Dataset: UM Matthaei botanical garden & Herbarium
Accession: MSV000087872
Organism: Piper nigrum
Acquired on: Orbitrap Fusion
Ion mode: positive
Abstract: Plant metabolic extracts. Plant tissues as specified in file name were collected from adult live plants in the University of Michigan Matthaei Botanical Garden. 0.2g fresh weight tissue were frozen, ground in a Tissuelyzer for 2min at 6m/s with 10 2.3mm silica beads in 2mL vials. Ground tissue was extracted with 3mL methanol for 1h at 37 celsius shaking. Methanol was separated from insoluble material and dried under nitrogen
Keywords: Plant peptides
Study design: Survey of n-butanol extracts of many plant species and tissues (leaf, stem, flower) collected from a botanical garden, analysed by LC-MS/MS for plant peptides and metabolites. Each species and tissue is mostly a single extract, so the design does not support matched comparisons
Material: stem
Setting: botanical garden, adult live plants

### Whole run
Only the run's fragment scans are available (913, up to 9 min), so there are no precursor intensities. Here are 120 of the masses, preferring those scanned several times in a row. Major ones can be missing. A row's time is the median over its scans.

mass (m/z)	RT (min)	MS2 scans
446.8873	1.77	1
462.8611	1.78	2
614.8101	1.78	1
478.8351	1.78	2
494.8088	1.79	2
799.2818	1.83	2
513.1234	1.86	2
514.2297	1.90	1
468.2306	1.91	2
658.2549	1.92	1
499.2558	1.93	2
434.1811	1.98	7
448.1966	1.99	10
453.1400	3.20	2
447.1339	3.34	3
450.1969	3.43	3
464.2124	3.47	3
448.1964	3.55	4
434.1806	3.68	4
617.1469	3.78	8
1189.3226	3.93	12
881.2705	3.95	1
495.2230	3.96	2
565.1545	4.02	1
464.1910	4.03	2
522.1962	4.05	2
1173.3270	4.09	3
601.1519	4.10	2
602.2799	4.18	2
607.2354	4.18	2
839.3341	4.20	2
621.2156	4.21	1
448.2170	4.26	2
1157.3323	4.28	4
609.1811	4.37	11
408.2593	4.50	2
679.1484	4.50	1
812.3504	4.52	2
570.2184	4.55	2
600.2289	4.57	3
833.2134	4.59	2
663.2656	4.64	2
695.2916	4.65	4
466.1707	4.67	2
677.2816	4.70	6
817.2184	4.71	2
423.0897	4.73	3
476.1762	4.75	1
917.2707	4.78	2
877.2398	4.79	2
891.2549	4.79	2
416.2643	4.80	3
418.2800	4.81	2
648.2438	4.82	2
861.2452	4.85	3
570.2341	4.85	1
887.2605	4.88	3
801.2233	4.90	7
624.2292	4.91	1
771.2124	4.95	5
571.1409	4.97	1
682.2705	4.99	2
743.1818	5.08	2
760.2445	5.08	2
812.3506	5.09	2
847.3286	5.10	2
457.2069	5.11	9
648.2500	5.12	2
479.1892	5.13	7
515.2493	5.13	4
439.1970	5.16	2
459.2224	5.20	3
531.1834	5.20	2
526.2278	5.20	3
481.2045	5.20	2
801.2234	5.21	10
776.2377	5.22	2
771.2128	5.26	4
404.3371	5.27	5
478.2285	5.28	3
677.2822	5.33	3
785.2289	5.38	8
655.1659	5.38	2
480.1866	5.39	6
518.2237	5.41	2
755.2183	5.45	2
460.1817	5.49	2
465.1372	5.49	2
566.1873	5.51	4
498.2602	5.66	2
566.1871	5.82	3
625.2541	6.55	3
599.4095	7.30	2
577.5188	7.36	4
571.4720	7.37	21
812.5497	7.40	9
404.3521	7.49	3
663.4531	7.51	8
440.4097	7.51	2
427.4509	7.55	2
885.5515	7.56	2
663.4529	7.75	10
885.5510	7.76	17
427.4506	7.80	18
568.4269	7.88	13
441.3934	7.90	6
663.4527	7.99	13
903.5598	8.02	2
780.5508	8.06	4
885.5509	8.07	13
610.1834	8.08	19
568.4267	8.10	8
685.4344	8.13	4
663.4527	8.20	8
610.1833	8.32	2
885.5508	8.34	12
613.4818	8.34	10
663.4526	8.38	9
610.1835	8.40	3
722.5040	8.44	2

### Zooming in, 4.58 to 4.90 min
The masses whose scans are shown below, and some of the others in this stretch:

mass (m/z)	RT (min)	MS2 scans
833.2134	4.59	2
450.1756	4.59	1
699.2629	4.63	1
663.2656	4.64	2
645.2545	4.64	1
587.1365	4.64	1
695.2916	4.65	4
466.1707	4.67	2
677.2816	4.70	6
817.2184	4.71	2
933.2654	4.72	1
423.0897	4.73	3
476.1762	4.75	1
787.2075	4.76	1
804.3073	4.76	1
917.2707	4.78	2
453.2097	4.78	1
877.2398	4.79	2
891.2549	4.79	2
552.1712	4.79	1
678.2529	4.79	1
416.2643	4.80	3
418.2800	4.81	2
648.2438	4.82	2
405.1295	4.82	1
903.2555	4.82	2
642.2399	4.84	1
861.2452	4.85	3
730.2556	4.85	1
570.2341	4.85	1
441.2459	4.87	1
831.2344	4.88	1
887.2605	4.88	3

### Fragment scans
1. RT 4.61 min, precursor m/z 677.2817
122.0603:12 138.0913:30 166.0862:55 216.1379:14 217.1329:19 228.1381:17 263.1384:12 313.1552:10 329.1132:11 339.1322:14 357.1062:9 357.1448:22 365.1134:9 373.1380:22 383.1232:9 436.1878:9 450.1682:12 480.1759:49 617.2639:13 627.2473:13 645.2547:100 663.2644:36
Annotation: C35H41N4O10+; most likely C35H40N4O10 as [M+H]+. No structure assigned. Confidence 0.99. Class: Tetrapyrroles and derivatives.
Peaks:
122.0603 C7H8NO+
138.0913 C8H12NO+
166.0862 C9H12NO2+
216.1379 C14H18NO+
217.1329 C13H17N2O+
228.1381 C15H18NO+
263.1384 C14H19N2O3+
313.1552 C18H21N2O3+
329.1132 C17H17N2O5+
339.1322 C16H21NO7+•
357.1448 C19H21N2O5+
365.1134 C20H17N2O5+
373.1380 C19H21N2O6+
383.1232 C20H19N2O6+
436.1878 C24H26N3O5+
480.1759 C25H26N3O7+
617.2639 C33H37N4O8+ (loss of C2H4O2)
627.2473 C34H35N4O8+
645.2547 C34H37N4O9+ (loss of CH4O)
663.2644 C34H39N4O10+ (loss of CH2)

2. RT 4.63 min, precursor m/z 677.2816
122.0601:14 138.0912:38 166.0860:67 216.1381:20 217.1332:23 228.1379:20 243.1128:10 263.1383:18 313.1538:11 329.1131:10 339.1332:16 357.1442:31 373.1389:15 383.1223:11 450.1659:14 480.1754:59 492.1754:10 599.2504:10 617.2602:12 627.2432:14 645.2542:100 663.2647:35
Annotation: C35H41N4O10+; most likely C35H40N4O10 as [M+H]+. No structure assigned. Confidence 0.99. Class: Tetrapyrroles and derivatives.
Peaks:
122.0601 C7H8NO+
138.0912 C8H12NO+
166.0860 C9H12NO2+
216.1381 C14H18NO+
217.1332 C13H17N2O+
228.1379 C15H18NO+
243.1128 C14H15N2O2+
263.1383 C14H19N2O3+
313.1538 C18H21N2O3+
329.1131 C17H17N2O5+
339.1332 C19H19N2O4+
357.1442 C19H21N2O5+
373.1389 C19H21N2O6+
383.1223 C20H19N2O6+
450.1659 C24H24N3O6+
480.1754 C25H26N3O7+
492.1754 C26H26N3O7+
599.2504 C33H35N4O7+ (loss of C2H6O3)
617.2602 C33H37N4O8+ (loss of C2H4O2)
627.2432 C34H35N4O8+
645.2542 C34H37N4O9+ (loss of CH4O)
663.2647 C34H39N4O10+ (loss of CH2)

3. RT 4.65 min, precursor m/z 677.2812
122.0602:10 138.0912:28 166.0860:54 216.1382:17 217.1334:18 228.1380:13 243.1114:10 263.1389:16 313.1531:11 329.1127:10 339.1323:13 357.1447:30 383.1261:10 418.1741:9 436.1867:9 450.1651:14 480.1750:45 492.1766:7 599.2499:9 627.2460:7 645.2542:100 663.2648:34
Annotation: C35H41N4O10+; most likely C35H40N4O10 as [M+H]+. No structure assigned. Confidence 0.99. Class: Tetrapyrroles and derivatives.
Peaks:
122.0602 C7H8NO+
138.0912 C8H12NO+
166.0860 C9H12NO2+
216.1382 C14H18NO+
217.1334 C13H17N2O+
228.1380 C15H18NO+
263.1389 C14H19N2O3+
313.1531 C15H23NO6+•
329.1127 C17H17N2O5+
339.1323 C16H21NO7+•
357.1447 C19H21N2O5+
436.1867 C24H26N3O5+
450.1651 C24H24N3O6+
492.1766 C26H26N3O7+
599.2499 C33H35N4O7+ (loss of C2H6O3)
627.2460 C34H35N4O8+
645.2542 C34H37N4O9+ (loss of CH4O)
663.2648 C34H39N4O10+ (loss of CH2)

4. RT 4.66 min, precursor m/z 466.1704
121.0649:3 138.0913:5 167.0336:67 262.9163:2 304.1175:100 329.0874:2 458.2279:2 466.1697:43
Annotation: C22H28NO10+; most likely C22H27NO10 as [M+H]+. No structure assigned. Confidence 0.98.
Possible structures for C22H27NO10 [M+H]+ (probability):
COc1cc(C(=O)NCCc2ccc(O)cc2)cc(O)c1OC1OC(CO)C(O)C(O)C1O (in silico) (6%)
COc1cc(C(=O)NCCc2ccc(O)cc2)cc(OC2OC(CO)C(O)C(O)C2O)c1O (in silico) (6%)
none of these (88%)
Peaks:
138.0913 C8H12NO+
167.0336 C8H7O4+
304.1175 C16H18NO5+
466.1697 precursor

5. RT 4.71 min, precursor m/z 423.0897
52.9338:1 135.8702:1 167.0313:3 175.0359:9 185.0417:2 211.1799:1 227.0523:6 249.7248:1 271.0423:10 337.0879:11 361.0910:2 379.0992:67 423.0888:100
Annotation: C17H20NaO11+; most likely C17H20O11 as [M+Na]+. No structure assigned. Confidence 0.99.
Possible structures for C17H20O11 [M+Na]+ (probability):
COC(=O)c1ccccc1OC1OC(COC(=O)CC(=O)O)C(O)C(O)C1O (in silico) (21%)
none of these (79%)
Peaks:
167.0313 C6H8NaO4+
175.0359 C8H8NaO3+
227.0523 C8H12NaO6+
271.0423 C9H12NaO8+
379.0992 C16H20NaO9+ (loss of CO2)
423.0888 precursor

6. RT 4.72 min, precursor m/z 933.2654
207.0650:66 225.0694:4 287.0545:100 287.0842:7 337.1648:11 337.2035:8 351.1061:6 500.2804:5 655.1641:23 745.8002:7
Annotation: The ion is C43H49O23+. Confidence 1.00.
Peaks:
207.0650 C11H11O4+
287.0545 C15H11O6+
337.1648 C18H25O6+
351.1061 C17H19O8+
655.1641 C32H31O15+

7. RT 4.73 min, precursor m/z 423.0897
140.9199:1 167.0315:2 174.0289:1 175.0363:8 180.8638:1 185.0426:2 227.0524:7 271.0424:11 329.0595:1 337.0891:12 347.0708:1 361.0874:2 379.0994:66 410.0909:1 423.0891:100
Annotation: C17H20NaO11+; most likely C17H20O11 as [M+Na]+. No structure assigned. Confidence 0.99. Class: Organooxygen compounds.
Possible structures for C17H20O11 [M+Na]+ (probability):
COC(=O)c1ccccc1OC1OC(COC(=O)CC(=O)O)C(O)C(O)C1O (in silico) (21%)
none of these (79%)
Peaks:
175.0363 C8H8NaO3+
227.0524 C8H12NaO6+
271.0424 C9H12NaO8+
337.0891 C14H18NaO8+ (loss of C3H2O3)
379.0994 C16H20NaO9+ (loss of CO2)
423.0891 precursor

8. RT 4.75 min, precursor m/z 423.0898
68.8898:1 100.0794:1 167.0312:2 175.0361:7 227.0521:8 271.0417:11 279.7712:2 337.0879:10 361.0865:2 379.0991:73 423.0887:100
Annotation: C17H20NaO11+; most likely C17H20O11 as [M+Na]+. No structure assigned. Confidence 0.99.
Possible structures for C17H20O11 [M+Na]+ (probability):
COC(=O)c1ccccc1OC1OC(COC(=O)CC(=O)O)C(O)C(O)C1O (in silico) (21%)
none of these (79%)
Peaks:
175.0361 C8H8NaO3+
227.0521 C8H12NaO6+
271.0417 C9H12NaO8+
379.0991 C16H20NaO9+ (loss of CO2)
423.0887 precursor

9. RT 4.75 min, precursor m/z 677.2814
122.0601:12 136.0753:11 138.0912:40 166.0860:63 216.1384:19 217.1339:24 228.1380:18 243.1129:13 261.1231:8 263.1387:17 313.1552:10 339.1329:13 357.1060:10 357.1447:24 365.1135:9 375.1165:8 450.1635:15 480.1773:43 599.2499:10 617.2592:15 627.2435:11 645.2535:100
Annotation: C35H41N4O10+; most likely C35H40N4O10 as [M+H]+. No structure assigned. Confidence 0.98. Class: Tetrapyrroles and derivatives.
Peaks:
122.0601 C7H8NO+
136.0753 C8H10NO+
138.0912 C8H12NO+
166.0860 C9H12NO2+
216.1384 C14H18NO+
217.1339 C13H17N2O+
228.1380 C15H18NO+
243.1129 C14H15N2O2+
261.1231 C14H17N2O3+
263.1387 C14H19N2O3+
313.1552 C18H21N2O3+
339.1329 C19H19N2O4+
357.1447 C19H21N2O5+
365.1135 C20H17N2O5+
480.1773 C25H26N3O7+
599.2499 C33H35N4O7+ (loss of C2H6O3)
617.2592 C33H37N4O8+ (loss of C2H4O2)
627.2435 C34H35N4O8+
645.2535 C34H37N4O9+ (loss of CH4O)

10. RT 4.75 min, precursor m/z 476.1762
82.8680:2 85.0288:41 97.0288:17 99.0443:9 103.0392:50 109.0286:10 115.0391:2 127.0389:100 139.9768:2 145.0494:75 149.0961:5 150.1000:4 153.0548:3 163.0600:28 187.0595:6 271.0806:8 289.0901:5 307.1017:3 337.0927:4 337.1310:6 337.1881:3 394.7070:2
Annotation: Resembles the [M+NH4]+ spectrum of a known compound (COC(=O)c1ccccc1OC1OC(CO)C(O)C(O)C1OC1OC(C)C(O)C(O)C1O, m/z 478.1919); the precursor differs by -H2. Formula C20H26O12, [M+NH4]+. The formula is firmer than the structure.
Peaks:
85.0288 C4H5O2+
97.0288 C5H5O2+
103.0392 C4H7O3+
109.0286 C6H5O2+
127.0389 C6H7O3+
145.0494 C6H9O4+
153.0548 C8H9O3+
163.0600 C6H11O5+
271.0806 C12H15O7+
307.1017 C12H19O9+

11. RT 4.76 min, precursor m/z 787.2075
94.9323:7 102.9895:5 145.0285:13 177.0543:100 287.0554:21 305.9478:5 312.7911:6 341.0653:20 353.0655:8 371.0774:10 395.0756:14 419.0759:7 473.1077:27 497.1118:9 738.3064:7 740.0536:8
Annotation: C37H39O19+; most likely C37H38O19 as [M+H]+. No structure assigned. Confidence 0.95. Class: Flavonoids.
Possible structures for C37H38O19 [M+H]+ (probability):
COc1cc(C=CC(=O)OC2C(c3c(O)c(C4OC(CO)C(O)C(O)C4O)c(O)c4c(=O)cc(-c5ccc(O)c(O)c5)oc34)OC(CO)C(O)C2O)ccc1O (12%)
COc1cc(C=CC(=O)OCC2OC(c3c(O)c(C4OC(CO)C(O)C(O)C4O)c4oc(-c5ccc(O)c(O)c5)cc(=O)c4c3O)C(O)C(O)C2O)ccc1O (in silico) (4%)
COc1cc(C=CC(=O)OC2C(c3c(O)c(C4OC(CO)C(O)C(O)C4O)c4oc(-c5ccc(O)c(O)c5)cc(=O)c4c3O)OC(CO)C(O)C2O)ccc1O (3%)
none of these (81%)
Peaks:
145.0285 C9H5O2+
177.0543 C10H9O3+
287.0554 C15H11O6+
341.0653 C18H13O7+
353.0655 C19H13O7+
371.0774 C19H15O8+
395.0756 C21H15O8+
419.0759 C23H15O8+
473.1077 C23H21O11+
497.1118 C18H25O16+

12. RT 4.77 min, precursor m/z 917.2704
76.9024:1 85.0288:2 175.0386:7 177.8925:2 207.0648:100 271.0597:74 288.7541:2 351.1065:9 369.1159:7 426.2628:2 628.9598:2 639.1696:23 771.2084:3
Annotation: The ion is C43H49O22+. Confidence 0.98.
Peaks:
175.0386 C10H7O3+
207.0648 C11H11O4+
271.0597 C15H11O5+
351.1065 C17H19O8+
639.1696 C32H31O14+

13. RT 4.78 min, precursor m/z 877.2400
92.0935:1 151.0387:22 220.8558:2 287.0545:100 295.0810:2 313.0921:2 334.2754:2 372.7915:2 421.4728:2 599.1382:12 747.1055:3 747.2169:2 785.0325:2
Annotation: The ion is C40H45O22+. Confidence 0.97.
Peaks:
151.0387 C8H7O3+
287.0545 C15H11O6+
599.1382 C29H27O14+

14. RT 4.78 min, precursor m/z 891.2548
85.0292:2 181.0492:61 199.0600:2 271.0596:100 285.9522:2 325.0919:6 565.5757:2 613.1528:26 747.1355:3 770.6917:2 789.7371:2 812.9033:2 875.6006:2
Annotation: The ion is C41H47O22+. Confidence 0.91. Class: Tannins.
Peaks:
181.0492 C9H9O4+
271.0596 C15H11O5+
325.0919 C15H17O8+
613.1528 C30H29O14+

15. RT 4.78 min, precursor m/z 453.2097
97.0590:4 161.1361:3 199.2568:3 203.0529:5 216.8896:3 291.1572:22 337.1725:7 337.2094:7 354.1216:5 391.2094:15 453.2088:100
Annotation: Tentative composition C21H34NaO9+. Confidence 0.86.
Possible structures for C21H34O9 [M+Na]+ (probability):
CC1CC2OC(=O)C(C)C2CC2(C)C(OC3OC(CO)C(O)C(O)C3O)OCCC12 (20%)
CC1CC2OC(=O)C(C)C2CC2(C)C(OC3OC(CO)C(O)C(O)C3O)CC(O)C12 (6%)
none of these (74%)
Peaks:
203.0529 C6H12NaO6+
291.1572 C15H24NaO4+
391.2094 C20H32NaO6+ (loss of CH2O3)
453.2088 precursor

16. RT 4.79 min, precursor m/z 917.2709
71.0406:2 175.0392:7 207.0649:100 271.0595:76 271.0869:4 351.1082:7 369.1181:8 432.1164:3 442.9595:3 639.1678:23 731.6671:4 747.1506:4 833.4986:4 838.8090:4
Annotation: The ion is C43H49O22+. Confidence 0.98.
Peaks:
175.0392 C10H7O3+
207.0649 C11H11O4+
271.0595 C15H11O5+
351.1082 C17H19O8+
369.1181 C17H21O9+

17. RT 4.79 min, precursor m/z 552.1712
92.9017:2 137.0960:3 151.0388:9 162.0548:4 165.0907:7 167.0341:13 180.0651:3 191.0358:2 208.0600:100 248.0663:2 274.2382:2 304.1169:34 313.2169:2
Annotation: Tentative composition C25H30NO13+. Confidence 0.60.
Peaks:
151.0388 C8H7O3+
165.0907 C10H13O2+
167.0341 C8H7O4+
208.0600 C10H10NO4+
304.1169 C16H18NO5+

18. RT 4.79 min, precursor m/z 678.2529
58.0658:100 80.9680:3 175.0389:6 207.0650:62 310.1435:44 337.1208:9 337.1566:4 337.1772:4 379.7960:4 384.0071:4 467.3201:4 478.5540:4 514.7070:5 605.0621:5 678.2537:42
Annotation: Fragments with one fitting formula: 58.0658 C3H8N+. Candidate ion formulas, none certain: C34H41NNaO12+, score 0.41.

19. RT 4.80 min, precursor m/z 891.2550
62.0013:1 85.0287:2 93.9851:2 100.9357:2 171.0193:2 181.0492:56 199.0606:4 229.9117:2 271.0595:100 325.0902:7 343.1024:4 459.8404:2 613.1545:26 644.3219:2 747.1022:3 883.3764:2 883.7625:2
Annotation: The ion is C41H47O22+. Confidence 0.91. Class: Tannins.
Peaks:
181.0492 C9H9O4+
271.0595 C15H11O5+
613.1545 C30H29O14+

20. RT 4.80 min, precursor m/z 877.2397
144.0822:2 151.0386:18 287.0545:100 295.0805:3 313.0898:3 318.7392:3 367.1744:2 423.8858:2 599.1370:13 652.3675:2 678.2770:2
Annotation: The ion is C40H45O22+. Confidence 0.97.
Peaks:
151.0386 C8H7O3+
287.0545 C15H11O6+
599.1370 C29H27O14+

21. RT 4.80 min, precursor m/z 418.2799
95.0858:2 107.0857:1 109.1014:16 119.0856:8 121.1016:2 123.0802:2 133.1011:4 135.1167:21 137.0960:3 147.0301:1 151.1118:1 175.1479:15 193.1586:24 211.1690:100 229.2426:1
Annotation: The ion is C21H40NO7+. Confidence 0.94.
Peaks:
109.1014 C8H13+
119.0856 C9H11+
135.1167 C10H15+
175.1479 C13H19+
193.1586 C13H21O+
211.1690 C13H23O2+

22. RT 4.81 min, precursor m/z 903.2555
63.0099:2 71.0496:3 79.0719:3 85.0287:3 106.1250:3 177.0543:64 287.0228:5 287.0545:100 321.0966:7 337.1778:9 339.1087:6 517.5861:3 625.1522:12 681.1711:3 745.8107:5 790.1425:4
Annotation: C42H47O22+; most likely C42H46O22 as [M+H]+. No structure assigned. Confidence 0.97. Class: Flavonoids.
Possible structures for C42H46O22 [M+H]+ (probability):
COc1cc(C=CC(=O)OCC2OC(Oc3cc(O)c4c(=O)c(OC5OCC(O)C(O)C5OC5OC(C)C(O)C(O)C5O)c(-c5ccc(O)cc5)oc4c3)C(O)C(O)C2O)ccc1O (in silico) (15%)
none of these (85%)
Peaks:
177.0543 C10H9O3+
287.0545 C15H11O6+
321.0966 C16H17O7+
339.1087 C16H19O8+

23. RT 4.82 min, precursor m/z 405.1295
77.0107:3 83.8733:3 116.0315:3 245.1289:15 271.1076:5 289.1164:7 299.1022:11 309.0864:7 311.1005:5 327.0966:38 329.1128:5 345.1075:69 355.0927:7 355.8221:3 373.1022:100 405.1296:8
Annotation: C19H21N2O8+; most likely C19H20N2O8 as [M+H]+. No structure assigned. Confidence 0.86.
Peaks:
245.1289 C14H17N2O2+
271.1076 C15H15N2O3+
299.1022 C16H15N2O4+
309.0864 C17H13N2O4+
327.0966 C17H15N2O5+ (loss of C2H6O3)
329.1128 C17H17N2O5+ (loss of C2H4O3)
345.1075 C17H17N2O6+ (loss of C2H4O2)
355.0927 C18H15N2O6+
373.1022 C18H17N2O7+ (loss of CH4O)
405.1296 precursor

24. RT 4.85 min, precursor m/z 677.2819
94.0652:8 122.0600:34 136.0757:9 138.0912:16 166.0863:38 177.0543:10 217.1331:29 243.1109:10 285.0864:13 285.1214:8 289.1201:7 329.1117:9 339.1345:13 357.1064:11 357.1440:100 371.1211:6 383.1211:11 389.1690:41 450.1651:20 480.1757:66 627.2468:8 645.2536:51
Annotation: C35H41N4O10+; most likely C35H40N4O10 as [M+H]+. No structure assigned. Confidence 0.96.
Peaks:
94.0652 C6H8N+
122.0600 C7H8NO+
136.0757 C8H10NO+
138.0912 C8H12NO+
166.0863 C9H12NO2+
177.0543 C10H9O3+
217.1331 C13H17N2O+
285.0864 C15H13N2O4+
289.1201 C15H17N2O4+
339.1345 C19H19N2O4+
357.1064 C15H19NO9+•
357.1440 C19H21N2O5+
371.1211 C14H19N4O8+
383.1211 C15H19N4O8+
450.1651 C24H24N3O6+
480.1757 C25H26N3O7+
627.2468 C34H35N4O8+
645.2536 C34H37N4O9+ (loss of CH4O)

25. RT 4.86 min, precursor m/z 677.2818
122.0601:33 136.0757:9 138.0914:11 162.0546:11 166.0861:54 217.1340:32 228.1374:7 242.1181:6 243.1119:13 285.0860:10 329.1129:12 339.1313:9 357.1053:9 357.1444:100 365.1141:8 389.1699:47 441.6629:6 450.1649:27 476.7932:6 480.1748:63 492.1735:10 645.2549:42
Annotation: C35H41N4O10+; most likely C35H40N4O10 as [M+H]+. No structure assigned. Confidence 0.94. Class: Tetrapyrroles and derivatives.
Peaks:
122.0601 C7H8NO+
136.0757 C8H10NO+
138.0914 C8H12NO+
162.0546 C9H8NO2+
166.0861 C9H12NO2+
217.1340 C13H17N2O+
242.1181 C15H16NO2+
243.1119 C14H15N2O2+
285.0860 C15H13N2O4+
329.1129 C17H17N2O5+
339.1313 C14H19N4O6+
357.1053 C13H17N4O8+
357.1444 C19H21N2O5+
365.1141 C20H17N2O5+
389.1699 C20H25N2O6+
450.1649 C24H24N3O6+
645.2549 C34H37N4O9+ (loss of CH4O)

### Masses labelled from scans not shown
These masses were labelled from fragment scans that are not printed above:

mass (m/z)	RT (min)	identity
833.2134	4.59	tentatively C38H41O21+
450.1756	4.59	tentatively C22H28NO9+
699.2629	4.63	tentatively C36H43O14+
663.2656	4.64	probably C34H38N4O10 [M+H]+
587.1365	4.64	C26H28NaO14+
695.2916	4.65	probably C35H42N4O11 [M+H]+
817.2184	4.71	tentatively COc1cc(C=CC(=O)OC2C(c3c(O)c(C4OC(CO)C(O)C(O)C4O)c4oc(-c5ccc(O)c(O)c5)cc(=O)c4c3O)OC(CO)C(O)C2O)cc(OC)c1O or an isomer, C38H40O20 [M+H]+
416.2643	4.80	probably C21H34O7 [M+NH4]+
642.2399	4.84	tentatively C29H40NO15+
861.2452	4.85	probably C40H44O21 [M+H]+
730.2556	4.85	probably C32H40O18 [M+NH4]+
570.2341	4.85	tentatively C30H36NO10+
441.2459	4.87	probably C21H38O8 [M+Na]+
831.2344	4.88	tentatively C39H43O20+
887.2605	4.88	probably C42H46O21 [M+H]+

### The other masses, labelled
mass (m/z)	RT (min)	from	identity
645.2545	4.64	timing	probably [M+H-H2O]+ of the molecule that gives 663.2656 (C34H38N4O10)
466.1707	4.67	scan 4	probably C22H27NO10 [M+H]+
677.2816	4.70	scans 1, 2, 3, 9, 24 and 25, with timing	probably [M+H-H2O]+ of the molecule that gives 695.2916 (C35H42N4O11)
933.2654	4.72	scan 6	C43H49O23+
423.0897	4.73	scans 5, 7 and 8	probably C17H20O11 [M+Na]+
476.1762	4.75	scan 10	probably C20H26O12 [M+NH4]+
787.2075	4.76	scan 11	probably C37H38O19 [M+H]+
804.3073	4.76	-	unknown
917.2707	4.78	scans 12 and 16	C43H49O22+
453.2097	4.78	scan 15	tentatively C21H34NaO9+
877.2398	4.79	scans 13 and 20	C40H45O22+
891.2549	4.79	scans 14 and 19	C41H47O22+
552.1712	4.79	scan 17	tentatively C25H30NO13+
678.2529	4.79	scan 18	unknown
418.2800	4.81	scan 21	C21H40NO7+
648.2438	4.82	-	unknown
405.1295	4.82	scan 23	probably C19H20N2O8 [M+H]+
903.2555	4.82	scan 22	probably C42H46O22 [M+H]+

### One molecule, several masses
- At 4.64 min, 2 masses probably come from one molecule, C34H38N4O10: 663.2656 [M+H]+ and 645.2545 [M+H-H2O]+.
- At 4.65 min, 2 masses probably come from one molecule, C35H42N4O11: 695.2916 [M+H]+ and 677.2816 [M+H-H2O]+.